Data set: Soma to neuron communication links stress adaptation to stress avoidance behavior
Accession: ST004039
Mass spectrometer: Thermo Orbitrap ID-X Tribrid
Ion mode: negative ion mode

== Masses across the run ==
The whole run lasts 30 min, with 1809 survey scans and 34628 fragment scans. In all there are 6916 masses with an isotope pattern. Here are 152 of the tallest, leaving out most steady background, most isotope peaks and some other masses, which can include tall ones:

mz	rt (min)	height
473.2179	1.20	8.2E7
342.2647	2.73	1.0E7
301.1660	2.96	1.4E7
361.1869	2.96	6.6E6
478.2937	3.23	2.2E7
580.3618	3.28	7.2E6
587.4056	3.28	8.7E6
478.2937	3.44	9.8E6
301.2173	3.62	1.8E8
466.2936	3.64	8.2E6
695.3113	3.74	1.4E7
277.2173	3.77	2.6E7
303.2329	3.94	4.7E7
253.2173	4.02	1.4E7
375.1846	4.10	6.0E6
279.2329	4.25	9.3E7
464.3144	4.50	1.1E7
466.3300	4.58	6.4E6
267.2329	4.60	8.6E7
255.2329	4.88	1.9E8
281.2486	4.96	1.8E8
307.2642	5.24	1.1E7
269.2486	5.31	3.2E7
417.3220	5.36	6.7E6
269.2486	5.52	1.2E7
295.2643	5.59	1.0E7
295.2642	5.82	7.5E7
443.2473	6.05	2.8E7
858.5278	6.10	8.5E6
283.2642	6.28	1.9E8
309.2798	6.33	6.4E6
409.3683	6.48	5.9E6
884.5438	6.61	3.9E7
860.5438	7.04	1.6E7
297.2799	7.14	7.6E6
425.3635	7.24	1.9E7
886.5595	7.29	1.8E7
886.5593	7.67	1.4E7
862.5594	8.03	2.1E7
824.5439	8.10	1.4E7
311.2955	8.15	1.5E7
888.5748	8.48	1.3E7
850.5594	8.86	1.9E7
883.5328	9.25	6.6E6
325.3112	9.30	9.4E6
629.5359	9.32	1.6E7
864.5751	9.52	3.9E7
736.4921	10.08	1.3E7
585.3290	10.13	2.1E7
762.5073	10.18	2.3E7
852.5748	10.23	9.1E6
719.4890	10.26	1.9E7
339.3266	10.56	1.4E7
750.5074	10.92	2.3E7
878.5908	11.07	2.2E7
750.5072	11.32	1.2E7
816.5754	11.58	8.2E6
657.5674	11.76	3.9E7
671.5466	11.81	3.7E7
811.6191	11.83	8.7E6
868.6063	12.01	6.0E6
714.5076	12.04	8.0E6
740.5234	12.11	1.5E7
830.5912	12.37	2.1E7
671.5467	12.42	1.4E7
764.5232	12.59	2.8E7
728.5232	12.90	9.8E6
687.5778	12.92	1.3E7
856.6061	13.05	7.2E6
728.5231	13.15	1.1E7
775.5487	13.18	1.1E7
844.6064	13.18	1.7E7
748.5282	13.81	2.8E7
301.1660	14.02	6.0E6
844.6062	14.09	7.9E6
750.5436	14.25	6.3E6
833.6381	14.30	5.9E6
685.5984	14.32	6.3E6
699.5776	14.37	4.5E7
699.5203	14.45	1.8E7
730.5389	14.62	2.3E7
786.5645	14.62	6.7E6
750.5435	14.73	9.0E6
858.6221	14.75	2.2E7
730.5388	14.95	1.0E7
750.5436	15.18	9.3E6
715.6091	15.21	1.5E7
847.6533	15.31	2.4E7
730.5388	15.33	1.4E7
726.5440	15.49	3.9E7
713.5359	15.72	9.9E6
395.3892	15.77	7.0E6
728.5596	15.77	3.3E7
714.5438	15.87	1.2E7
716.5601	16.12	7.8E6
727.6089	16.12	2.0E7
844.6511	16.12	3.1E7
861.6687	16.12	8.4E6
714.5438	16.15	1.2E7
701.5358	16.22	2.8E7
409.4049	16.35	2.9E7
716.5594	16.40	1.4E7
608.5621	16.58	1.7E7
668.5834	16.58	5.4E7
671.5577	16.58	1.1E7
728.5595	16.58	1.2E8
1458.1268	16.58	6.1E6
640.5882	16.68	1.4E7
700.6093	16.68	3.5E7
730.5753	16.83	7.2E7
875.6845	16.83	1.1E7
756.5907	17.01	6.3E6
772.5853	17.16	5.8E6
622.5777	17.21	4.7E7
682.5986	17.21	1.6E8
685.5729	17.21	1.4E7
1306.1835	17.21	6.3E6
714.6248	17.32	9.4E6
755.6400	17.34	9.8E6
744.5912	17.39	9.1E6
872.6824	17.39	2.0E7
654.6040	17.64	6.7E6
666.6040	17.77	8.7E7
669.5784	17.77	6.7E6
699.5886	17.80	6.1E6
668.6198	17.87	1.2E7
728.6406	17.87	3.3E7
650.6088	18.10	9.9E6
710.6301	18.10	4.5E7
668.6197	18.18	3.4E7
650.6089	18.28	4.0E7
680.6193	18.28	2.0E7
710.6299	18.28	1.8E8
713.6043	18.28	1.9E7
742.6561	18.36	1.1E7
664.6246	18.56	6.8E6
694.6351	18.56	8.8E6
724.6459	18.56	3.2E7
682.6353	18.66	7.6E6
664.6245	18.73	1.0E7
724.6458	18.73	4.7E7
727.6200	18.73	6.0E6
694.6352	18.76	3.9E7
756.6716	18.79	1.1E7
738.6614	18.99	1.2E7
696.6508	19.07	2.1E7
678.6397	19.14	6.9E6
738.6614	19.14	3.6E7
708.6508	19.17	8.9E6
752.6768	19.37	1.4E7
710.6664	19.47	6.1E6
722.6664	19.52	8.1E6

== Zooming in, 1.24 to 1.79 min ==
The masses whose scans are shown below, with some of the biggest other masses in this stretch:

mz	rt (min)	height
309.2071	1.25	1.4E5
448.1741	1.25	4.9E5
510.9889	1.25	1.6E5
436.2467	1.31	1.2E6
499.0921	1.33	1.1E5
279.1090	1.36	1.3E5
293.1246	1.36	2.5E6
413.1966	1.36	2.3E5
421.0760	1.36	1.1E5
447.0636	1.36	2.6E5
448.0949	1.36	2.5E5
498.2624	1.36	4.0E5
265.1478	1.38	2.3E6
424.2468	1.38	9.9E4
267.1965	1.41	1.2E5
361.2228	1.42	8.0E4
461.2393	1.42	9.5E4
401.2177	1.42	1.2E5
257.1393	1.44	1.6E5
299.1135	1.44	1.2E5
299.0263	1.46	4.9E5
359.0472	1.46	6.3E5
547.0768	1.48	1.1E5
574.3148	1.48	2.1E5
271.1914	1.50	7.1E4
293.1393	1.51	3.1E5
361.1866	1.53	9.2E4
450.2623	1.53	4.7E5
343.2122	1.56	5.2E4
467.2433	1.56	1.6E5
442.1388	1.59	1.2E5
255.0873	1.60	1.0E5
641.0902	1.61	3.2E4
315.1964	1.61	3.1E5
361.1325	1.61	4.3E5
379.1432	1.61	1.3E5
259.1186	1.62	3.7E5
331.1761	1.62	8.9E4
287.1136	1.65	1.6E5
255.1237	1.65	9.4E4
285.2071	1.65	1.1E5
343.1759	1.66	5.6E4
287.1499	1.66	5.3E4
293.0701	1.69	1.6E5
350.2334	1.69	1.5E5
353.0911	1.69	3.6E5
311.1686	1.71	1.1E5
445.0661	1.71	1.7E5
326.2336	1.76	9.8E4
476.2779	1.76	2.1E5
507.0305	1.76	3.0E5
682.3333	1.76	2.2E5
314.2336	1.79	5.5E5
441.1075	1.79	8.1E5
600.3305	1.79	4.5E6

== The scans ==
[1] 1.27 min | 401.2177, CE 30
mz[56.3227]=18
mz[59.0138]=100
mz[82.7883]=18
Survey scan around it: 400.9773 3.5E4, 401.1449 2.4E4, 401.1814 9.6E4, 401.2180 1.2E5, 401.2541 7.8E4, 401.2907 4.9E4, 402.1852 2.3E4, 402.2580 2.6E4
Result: The ion is C20H33O8-. This scan alone may not settle the call. Estimated probability 0.98. The spectrum may be mixed.
Annotated peaks:
59.0138 C2H3O2-

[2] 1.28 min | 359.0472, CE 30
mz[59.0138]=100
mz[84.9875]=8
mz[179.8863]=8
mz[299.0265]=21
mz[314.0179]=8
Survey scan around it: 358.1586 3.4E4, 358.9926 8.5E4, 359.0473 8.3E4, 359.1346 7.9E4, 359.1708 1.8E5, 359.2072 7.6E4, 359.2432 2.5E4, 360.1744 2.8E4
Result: Not annotated. The spectrum may be mixed.

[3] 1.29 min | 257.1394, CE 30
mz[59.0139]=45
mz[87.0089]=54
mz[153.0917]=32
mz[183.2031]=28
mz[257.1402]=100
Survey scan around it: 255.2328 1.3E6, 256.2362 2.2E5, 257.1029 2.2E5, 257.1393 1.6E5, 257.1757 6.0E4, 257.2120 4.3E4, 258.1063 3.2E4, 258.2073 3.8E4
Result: Ion formula probably C13H21O5-. Estimated probability 0.90. The spectrum may be mixed.
Annotated peaks:
59.0139 C2H3O2-
87.0089 C3H3O3-
153.0917 C9H13O2-
257.1402 C13H21O5- precursor

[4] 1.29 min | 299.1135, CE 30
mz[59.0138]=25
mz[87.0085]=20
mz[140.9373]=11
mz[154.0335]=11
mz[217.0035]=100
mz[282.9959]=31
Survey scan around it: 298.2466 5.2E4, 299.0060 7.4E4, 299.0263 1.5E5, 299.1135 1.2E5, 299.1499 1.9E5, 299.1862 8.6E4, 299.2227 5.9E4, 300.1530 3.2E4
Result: No confident match or formula. The spectrum may be mixed.

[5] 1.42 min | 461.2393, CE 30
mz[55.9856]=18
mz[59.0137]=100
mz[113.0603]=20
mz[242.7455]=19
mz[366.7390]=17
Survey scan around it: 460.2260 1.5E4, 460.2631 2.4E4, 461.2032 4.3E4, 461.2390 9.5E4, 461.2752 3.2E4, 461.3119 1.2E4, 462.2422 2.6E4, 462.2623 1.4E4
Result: The ion is C22H37O10-. This scan alone may not settle the call. Estimated probability 0.94. The spectrum may be mixed.
Annotated peaks:
59.0137 C2H3O2-
113.0603 C6H9O2-

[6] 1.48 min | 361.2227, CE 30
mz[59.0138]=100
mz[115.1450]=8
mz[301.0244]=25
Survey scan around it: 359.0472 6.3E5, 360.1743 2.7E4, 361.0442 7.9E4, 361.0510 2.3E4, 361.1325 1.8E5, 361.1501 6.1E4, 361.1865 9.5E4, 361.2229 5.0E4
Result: The ion is C18H33O7-. Estimated probability 0.93.
Annotated peaks:
59.0138 C2H3O2-

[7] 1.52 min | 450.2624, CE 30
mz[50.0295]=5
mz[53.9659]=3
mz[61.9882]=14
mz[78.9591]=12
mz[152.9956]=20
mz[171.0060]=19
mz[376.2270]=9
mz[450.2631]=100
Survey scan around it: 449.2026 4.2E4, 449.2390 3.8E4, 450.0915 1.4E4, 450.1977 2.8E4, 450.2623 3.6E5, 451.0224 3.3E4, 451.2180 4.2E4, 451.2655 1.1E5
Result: Ion formula probably C21H41NO7P-. Estimated probability 0.76.
Annotated peaks:
78.9591 O3P-
152.9956 C3H6O5P-
171.0060 C3H8O6P-
376.2270 C18H35NO5P- loss of C3H6O2
450.2631 C21H41NO7P- precursor

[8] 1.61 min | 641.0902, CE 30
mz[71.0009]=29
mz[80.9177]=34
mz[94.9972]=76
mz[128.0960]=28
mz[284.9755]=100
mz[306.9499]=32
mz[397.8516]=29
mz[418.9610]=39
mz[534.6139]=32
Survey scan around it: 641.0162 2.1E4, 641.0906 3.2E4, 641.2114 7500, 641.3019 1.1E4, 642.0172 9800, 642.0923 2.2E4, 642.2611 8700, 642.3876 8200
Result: Likely inorganic or metal-containing ion. Estimated probability 0.65. The spectrum may be mixed.

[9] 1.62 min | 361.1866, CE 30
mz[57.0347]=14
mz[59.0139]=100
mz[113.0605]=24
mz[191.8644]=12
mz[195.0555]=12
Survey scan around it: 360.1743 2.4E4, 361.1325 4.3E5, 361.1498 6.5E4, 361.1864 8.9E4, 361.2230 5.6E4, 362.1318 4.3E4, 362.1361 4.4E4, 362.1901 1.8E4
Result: The ion is C17H29O8-. Estimated probability 0.98.
Annotated peaks:
57.0347 C3H5O-
59.0139 C2H3O2-
113.0605 C6H9O2-

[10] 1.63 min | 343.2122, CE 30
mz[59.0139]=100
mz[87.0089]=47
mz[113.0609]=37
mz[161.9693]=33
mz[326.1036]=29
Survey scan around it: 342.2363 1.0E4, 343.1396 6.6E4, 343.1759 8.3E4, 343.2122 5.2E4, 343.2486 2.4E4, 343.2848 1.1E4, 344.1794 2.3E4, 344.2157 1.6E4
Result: The ion is C18H31O6-. Estimated probability 0.93.
Annotated peaks:
59.0139 C2H3O2-
87.0089 C3H3O3-
113.0609 C6H9O2-

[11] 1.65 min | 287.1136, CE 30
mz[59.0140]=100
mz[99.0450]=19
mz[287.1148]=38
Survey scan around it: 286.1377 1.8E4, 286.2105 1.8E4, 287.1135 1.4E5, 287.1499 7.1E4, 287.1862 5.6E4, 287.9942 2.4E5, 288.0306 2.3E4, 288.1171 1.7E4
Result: The ion is C13H19O7-. Estimated probability 0.95.
Annotated peaks:
59.0140 C2H3O2-
99.0450 C5H7O2-
287.1148 C13H19O7- precursor

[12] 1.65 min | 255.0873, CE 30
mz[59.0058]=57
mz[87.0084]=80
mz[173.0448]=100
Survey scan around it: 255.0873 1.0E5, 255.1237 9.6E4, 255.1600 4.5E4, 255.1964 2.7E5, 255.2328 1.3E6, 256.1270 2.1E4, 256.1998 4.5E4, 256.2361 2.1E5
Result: The ion is C12H15O6-. Estimated probability 0.94.
Annotated peaks:
87.0084 C3H3O3-
173.0448 C7H9O5- loss of C5H6O

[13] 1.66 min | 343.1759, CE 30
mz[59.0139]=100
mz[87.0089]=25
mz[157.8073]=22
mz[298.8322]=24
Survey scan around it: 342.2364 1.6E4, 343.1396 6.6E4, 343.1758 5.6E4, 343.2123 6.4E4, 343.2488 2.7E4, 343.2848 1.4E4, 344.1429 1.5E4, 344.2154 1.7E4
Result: The ion is C17H27O7-. Estimated probability 0.96.
Annotated peaks:
59.0139 C2H3O2-
87.0089 C3H3O3-

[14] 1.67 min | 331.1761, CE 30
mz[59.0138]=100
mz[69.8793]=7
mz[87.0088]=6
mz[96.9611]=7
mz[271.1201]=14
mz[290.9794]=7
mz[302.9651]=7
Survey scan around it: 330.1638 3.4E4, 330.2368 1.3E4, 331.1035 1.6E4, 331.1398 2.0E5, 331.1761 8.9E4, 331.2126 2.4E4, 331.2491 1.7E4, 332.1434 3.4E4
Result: The ion is C16H27O7-. Estimated probability 0.98.
Annotated peaks:
59.0138 C2H3O2-
87.0088 C3H3O3-

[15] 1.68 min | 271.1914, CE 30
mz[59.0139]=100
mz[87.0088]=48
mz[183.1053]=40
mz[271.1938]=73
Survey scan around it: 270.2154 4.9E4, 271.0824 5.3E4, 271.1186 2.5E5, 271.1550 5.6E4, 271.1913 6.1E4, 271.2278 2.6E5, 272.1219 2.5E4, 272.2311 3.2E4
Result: The ion is C15H27O4-. Estimated probability 0.99.
Annotated peaks:
59.0139 C2H3O2-
87.0088 C3H3O3-
271.1938 C15H27O4- precursor

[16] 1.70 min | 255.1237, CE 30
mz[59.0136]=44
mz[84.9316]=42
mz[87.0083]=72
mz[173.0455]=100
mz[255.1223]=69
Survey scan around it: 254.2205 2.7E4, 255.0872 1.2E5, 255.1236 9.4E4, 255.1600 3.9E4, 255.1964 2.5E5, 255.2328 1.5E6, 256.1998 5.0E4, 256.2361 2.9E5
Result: The ion is C13H19O5-. Estimated probability 0.96.
Annotated peaks:
59.0136 C2H3O2-
87.0083 C3H3O3-
173.0455 C7H9O5- loss of C6H10
255.1223 C13H19O5- precursor

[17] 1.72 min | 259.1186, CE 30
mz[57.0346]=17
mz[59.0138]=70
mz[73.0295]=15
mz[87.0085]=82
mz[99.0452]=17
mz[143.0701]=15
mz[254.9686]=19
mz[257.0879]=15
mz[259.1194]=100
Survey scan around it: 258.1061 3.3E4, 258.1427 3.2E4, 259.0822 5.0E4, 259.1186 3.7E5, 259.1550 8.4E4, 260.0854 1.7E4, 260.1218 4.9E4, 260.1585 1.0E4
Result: The ion is C12H19O6-. Estimated probability 1.00.
Annotated peaks:
57.0346 C3H5O-
59.0138 C2H3O2-
73.0295 C3H5O2-
87.0085 C3H3O3-
99.0452 C5H7O2-
259.1194 C12H19O6- precursor

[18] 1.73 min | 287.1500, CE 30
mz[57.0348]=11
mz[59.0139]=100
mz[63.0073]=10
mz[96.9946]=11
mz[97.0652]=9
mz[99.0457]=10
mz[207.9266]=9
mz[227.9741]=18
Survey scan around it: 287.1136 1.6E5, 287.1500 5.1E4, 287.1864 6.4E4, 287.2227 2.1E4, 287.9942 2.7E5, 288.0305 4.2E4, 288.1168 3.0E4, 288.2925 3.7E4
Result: The ion is C14H23O6-. Estimated probability 0.97.
Annotated peaks:
57.0348 C3H5O-
59.0139 C2H3O2-
97.0652 C6H9O-
99.0457 C5H7O2-

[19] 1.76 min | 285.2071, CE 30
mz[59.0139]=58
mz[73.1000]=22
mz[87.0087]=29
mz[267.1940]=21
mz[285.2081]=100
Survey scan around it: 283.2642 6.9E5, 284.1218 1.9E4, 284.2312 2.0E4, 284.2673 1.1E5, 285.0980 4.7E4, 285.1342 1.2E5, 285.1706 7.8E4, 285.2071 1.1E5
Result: The ion is C16H29O4-. Estimated probability 1.00.
Annotated peaks:
59.0139 C2H3O2-
87.0087 C3H3O3-
285.2081 C16H29O4- precursor

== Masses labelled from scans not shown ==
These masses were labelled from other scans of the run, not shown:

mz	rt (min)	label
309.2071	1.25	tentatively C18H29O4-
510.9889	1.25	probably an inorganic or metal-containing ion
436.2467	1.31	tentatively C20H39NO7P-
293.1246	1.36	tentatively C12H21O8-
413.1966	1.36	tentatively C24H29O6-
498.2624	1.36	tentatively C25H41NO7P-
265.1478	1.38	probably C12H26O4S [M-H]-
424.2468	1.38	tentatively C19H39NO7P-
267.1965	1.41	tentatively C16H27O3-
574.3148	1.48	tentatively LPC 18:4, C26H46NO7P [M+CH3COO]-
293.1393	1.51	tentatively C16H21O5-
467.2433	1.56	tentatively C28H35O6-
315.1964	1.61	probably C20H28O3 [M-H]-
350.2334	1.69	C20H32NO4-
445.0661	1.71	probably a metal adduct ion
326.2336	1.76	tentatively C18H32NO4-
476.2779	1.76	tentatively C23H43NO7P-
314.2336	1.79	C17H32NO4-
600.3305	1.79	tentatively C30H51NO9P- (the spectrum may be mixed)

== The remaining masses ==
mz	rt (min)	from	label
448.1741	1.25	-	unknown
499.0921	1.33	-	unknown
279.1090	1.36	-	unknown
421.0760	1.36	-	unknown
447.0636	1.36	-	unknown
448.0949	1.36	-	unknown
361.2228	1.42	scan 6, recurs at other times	C18H33O7- (perhaps background, or a peak's tail)
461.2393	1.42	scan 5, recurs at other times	probably C22H37O10- (the spectrum may be mixed) (perhaps background, or a peak's tail)
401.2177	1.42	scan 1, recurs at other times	probably C20H33O8- (the spectrum may be mixed) (perhaps background, or a peak's tail)
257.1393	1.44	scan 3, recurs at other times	tentatively C13H21O5- (the spectrum may be mixed) (perhaps background, or a peak's tail)
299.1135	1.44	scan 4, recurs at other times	unknown (perhaps background, or a peak's tail)
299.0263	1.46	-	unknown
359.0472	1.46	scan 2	unknown
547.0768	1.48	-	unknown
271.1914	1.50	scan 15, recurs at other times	C15H27O4- (perhaps background, or a peak's tail)
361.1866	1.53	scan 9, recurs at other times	C17H29O8- (perhaps background, or a peak's tail)
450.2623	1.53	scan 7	tentatively C21H41NO7P-
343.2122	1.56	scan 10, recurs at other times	C18H31O6- (perhaps background, or a peak's tail)
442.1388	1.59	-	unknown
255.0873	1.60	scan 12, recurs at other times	C12H15O6- (perhaps background, or a peak's tail)
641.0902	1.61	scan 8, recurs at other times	probably an inorganic or metal-containing ion (perhaps background, or a peak's tail)
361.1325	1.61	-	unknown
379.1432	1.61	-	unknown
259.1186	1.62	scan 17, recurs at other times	C12H19O6- (perhaps background, or a peak's tail)
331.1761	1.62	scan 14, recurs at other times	C16H27O7- (perhaps background, or a peak's tail)
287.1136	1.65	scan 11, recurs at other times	C13H19O7- (perhaps background, or a peak's tail)
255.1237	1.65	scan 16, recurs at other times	C13H19O5- (perhaps background, or a peak's tail)
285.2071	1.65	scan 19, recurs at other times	C16H29O4- (perhaps background, or a peak's tail)
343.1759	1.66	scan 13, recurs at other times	C17H27O7- (perhaps background, or a peak's tail)
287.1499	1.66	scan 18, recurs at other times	C14H23O6- (perhaps background, or a peak's tail)
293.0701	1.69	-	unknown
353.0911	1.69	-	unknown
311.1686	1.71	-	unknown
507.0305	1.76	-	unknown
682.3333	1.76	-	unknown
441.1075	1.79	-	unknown